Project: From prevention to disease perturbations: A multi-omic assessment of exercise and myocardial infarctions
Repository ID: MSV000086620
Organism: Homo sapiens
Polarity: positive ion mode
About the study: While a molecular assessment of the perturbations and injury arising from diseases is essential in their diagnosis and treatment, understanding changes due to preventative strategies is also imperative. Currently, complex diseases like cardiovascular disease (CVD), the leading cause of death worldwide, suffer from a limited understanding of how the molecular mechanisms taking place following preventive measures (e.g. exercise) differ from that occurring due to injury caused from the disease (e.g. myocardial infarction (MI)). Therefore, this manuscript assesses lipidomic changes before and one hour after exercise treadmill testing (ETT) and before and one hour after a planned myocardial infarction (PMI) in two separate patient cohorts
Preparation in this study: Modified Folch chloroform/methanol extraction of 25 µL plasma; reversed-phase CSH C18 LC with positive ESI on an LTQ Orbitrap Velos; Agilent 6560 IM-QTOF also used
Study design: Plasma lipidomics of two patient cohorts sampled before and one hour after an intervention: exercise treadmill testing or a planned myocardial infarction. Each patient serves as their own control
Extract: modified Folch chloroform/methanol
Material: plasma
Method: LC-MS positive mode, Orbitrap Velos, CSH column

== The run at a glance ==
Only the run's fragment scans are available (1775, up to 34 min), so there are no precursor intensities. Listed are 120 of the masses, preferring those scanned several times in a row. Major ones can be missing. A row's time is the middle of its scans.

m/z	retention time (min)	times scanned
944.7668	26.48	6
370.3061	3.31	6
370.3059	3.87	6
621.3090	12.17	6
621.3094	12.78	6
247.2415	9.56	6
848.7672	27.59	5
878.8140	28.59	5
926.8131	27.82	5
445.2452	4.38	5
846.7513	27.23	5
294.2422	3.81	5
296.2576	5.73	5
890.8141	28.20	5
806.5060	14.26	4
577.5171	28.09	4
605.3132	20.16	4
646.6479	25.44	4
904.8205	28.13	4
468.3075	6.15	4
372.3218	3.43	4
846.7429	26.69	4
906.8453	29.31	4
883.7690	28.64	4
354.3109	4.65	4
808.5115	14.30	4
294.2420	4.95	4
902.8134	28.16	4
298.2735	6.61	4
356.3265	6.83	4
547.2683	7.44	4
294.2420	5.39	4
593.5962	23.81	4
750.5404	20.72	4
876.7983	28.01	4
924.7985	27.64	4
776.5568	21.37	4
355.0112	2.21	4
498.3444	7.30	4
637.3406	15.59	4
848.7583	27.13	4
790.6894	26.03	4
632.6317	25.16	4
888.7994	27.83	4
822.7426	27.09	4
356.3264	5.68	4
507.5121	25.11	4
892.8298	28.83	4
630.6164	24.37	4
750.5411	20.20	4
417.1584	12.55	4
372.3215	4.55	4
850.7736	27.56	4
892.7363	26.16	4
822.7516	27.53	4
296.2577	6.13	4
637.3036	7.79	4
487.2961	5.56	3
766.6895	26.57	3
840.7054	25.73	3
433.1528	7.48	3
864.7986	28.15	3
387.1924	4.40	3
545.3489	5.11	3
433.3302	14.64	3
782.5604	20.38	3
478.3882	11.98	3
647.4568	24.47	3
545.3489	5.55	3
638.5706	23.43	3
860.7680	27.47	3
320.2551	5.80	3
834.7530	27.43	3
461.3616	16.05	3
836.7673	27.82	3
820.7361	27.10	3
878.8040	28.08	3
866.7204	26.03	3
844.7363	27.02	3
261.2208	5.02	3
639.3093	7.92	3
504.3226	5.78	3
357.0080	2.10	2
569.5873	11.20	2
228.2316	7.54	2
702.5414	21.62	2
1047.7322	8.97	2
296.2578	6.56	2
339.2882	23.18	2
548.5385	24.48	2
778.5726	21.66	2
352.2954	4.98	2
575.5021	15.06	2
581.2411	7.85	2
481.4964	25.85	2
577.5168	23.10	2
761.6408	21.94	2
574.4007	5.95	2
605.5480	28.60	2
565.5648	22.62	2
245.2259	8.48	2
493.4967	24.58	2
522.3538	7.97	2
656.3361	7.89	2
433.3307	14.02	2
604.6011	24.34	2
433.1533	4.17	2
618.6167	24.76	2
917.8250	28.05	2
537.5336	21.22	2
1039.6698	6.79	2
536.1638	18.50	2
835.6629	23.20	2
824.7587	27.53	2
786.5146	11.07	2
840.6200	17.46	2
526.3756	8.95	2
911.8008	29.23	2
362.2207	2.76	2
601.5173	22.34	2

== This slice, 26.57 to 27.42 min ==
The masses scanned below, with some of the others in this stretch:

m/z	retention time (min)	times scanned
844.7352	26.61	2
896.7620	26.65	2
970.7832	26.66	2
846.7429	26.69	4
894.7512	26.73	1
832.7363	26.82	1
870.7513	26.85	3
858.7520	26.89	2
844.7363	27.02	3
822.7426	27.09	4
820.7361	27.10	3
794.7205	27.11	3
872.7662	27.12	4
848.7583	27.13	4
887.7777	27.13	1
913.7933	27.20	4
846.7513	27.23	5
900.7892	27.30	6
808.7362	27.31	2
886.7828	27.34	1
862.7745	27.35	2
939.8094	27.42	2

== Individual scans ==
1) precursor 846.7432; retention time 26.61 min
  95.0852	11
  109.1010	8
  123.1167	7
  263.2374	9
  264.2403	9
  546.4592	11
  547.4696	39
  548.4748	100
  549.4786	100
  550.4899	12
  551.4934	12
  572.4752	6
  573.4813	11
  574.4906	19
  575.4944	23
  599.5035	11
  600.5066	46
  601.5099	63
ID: Composition C53H98NO6+; not identified further. What was isolated is the M+2 isotope of that ion.

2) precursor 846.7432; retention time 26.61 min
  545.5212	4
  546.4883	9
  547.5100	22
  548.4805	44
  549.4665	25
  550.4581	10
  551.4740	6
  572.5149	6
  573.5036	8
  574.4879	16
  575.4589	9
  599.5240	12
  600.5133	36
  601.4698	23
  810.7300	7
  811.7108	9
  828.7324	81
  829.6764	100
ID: Ion formula probably C53H98NO6+. What was isolated is the M+2 isotope of that ion.

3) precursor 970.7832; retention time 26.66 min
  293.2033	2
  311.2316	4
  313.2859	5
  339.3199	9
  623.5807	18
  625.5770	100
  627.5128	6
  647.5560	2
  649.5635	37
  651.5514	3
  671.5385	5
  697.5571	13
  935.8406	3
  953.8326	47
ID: Ion formula probably C63H104NO6+. A better scan would help confirm this. (p = 0.79).
Assigned peaks: 625.5770 C39H77O5+; 627.5128 C44H67O2+; 649.5635 C40H75NO5+•; 671.5385 C46H71O3+; 697.5571 C48H73O3+

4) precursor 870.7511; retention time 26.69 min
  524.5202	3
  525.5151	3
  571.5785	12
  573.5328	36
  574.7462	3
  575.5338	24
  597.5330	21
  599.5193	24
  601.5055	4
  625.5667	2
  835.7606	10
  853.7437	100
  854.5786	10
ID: Ion formula probably C55H100NO6+.

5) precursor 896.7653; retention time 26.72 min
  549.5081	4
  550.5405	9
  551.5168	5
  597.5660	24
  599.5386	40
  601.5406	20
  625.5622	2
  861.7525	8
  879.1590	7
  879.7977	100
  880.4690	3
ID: Composition C57H102NO6+; not identified further. A better scan would help confirm this. Some main peaks are unassigned, so the spectrum may be mixed.

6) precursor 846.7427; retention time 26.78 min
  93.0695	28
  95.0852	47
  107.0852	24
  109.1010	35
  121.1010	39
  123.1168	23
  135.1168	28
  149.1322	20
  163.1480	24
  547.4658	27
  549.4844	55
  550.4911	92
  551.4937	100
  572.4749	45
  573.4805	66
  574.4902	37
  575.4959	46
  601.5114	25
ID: Ion formula probably C53H98NO6+. What was isolated is the M+2 isotope of that ion.

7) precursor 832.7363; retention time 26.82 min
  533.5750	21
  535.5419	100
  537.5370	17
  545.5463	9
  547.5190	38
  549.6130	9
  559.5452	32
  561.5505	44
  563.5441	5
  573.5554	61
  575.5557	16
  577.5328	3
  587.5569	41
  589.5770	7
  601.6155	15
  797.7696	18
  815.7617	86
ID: Ion formula probably C52H98NO6+.

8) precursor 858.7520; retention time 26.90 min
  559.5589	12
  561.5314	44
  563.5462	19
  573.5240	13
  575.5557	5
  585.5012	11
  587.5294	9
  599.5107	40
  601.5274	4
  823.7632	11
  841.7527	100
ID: Composition C54H100NO6+; not identified further. (p = 1.00). Class: Glycerolipids.
Assigned peaks: 573.5240 C38H69O3+; 841.7527 C54H99NO5+•

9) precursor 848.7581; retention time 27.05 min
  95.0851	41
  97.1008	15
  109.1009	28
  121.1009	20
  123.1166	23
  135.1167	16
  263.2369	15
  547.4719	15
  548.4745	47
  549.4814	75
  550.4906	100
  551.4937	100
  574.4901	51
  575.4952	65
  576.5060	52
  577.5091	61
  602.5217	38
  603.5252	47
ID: Composition C53H100NO6+; not identified further. What was isolated is the M+2 isotope of that ion.

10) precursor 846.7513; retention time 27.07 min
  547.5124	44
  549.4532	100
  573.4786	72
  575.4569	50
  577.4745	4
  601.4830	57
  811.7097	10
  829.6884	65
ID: Ion formula probably C53H100NO6+.

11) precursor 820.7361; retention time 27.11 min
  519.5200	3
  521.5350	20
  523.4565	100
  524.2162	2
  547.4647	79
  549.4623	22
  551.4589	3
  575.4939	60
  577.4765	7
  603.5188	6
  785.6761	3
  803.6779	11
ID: Ion formula probably C51H98NO6+. A better scan would help confirm this.

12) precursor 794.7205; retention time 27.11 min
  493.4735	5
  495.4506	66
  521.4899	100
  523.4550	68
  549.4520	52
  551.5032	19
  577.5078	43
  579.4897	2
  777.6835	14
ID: Ion formula probably C49H96NO6+.

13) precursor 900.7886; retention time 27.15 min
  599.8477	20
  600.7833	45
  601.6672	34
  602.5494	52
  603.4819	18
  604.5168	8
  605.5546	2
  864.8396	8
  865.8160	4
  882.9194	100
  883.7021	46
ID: Ion formula probably C57H104NO6+. What was isolated is the M+2 isotope of that ion.

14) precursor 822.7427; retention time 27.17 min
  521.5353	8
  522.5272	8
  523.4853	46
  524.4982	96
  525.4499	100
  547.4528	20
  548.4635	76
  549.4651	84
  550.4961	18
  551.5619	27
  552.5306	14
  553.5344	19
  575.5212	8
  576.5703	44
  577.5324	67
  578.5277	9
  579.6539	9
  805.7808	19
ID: Ion formula probably C51H98NO6+. What was isolated is the M+2 isotope of that ion.

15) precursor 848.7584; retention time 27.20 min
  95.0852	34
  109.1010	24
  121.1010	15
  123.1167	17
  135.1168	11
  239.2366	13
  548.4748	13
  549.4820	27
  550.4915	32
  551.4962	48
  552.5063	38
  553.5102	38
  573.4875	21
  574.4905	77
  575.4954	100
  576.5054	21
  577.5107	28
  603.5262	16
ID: Ion formula probably C53H100NO6+. What was isolated is the M+2 isotope of that ion.

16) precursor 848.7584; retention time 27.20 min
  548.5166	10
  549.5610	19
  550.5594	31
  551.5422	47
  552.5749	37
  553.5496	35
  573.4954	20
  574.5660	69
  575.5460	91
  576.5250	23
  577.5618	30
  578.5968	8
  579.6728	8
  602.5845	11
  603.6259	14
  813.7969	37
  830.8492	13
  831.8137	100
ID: Ion formula probably C53H100NO6+. What was isolated is the M+2 isotope of that ion.

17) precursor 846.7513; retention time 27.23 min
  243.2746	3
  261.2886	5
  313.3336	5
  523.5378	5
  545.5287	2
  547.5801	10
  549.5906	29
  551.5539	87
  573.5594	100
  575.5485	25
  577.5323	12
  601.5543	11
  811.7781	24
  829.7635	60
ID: Ion C53H100NO6+, likely [M+NH4]+ of C53H96O6; structure open. (p = 0.85). Class: Glycerolipids. A better scan would help confirm this.
Assigned peaks: 547.5801 C38H75O+; 551.5539 C40H71+; 573.5594 C39H73O2+; 601.5543 C40H73O3+

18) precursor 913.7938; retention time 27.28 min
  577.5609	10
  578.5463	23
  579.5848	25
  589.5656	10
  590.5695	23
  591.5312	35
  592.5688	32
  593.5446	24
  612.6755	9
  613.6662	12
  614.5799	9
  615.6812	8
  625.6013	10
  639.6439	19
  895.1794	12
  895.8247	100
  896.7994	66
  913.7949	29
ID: Ion formula probably C57H105N2O6+. Another ion of the same compound would help confirm this.

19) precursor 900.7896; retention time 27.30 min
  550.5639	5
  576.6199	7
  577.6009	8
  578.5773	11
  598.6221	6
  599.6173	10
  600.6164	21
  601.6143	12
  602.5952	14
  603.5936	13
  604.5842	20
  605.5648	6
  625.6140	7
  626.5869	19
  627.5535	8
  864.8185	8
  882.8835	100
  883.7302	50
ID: Ion formula probably C57H104NO6+. What was isolated is the M+2 isotope of that ion.

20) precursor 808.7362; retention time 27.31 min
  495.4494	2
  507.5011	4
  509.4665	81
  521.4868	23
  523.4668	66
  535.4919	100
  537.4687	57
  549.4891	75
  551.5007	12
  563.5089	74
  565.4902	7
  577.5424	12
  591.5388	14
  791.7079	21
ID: Composition C50H98NO6+; not identified further.

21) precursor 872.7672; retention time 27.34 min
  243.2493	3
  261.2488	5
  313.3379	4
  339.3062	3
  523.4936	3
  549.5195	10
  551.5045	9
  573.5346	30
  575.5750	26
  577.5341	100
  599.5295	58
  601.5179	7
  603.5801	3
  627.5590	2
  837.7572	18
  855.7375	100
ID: Ion formula probably C55H102NO6+.

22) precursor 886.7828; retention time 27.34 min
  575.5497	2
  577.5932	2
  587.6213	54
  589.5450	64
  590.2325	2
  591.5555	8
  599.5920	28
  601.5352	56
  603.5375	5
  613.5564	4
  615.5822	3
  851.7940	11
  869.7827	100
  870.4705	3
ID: Composition C56H104NO6+; not identified further. A better scan would help confirm this.

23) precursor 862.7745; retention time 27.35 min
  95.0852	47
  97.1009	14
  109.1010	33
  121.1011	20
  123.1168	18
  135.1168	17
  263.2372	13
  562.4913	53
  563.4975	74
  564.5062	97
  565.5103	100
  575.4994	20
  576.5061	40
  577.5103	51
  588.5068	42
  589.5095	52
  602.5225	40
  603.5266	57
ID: Ion formula probably C54H102NO6+. What was isolated is the M+2 isotope of that ion.

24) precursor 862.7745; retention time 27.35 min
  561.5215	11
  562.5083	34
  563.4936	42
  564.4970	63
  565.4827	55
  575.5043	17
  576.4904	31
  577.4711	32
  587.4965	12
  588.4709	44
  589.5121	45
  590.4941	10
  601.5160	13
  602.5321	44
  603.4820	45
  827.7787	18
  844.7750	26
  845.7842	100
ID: Ion formula probably C54H102NO6+. What was isolated is the M+2 isotope of that ion.

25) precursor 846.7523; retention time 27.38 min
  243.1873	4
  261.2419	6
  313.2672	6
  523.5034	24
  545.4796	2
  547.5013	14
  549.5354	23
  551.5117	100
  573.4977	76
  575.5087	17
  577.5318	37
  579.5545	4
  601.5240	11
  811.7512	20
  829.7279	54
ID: Composition C53H100NO6+; not identified further. A better scan would help confirm this.

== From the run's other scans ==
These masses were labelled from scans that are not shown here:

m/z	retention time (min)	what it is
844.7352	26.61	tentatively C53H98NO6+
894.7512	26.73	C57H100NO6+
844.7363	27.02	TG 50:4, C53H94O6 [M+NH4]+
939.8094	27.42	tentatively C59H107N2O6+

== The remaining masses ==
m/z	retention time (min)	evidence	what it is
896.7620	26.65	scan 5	probably C57H102NO6+ (the spectrum may be mixed)
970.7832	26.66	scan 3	tentatively C63H104NO6+
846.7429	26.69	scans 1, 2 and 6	perhaps an isotope peak of C53H98NO6+
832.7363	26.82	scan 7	tentatively C52H98NO6+
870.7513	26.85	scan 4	tentatively C55H100NO6+
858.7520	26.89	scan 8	C54H100NO6+
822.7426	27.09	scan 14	perhaps an isotope peak of C51H98NO6+
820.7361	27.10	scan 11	tentatively C51H98NO6+
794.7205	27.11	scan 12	tentatively C49H96NO6+
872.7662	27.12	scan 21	tentatively C55H102NO6+
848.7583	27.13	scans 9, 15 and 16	perhaps an isotope peak of C53H100NO6+
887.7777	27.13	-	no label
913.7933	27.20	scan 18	tentatively C57H105N2O6+
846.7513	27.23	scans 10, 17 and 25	probably C53H96O6 [M+NH4]+
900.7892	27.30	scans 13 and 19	perhaps an isotope peak of C57H104NO6+
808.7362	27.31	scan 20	probably C50H98NO6+
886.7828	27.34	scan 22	probably C56H104NO6+
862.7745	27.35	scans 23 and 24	perhaps an isotope peak of C54H102NO6+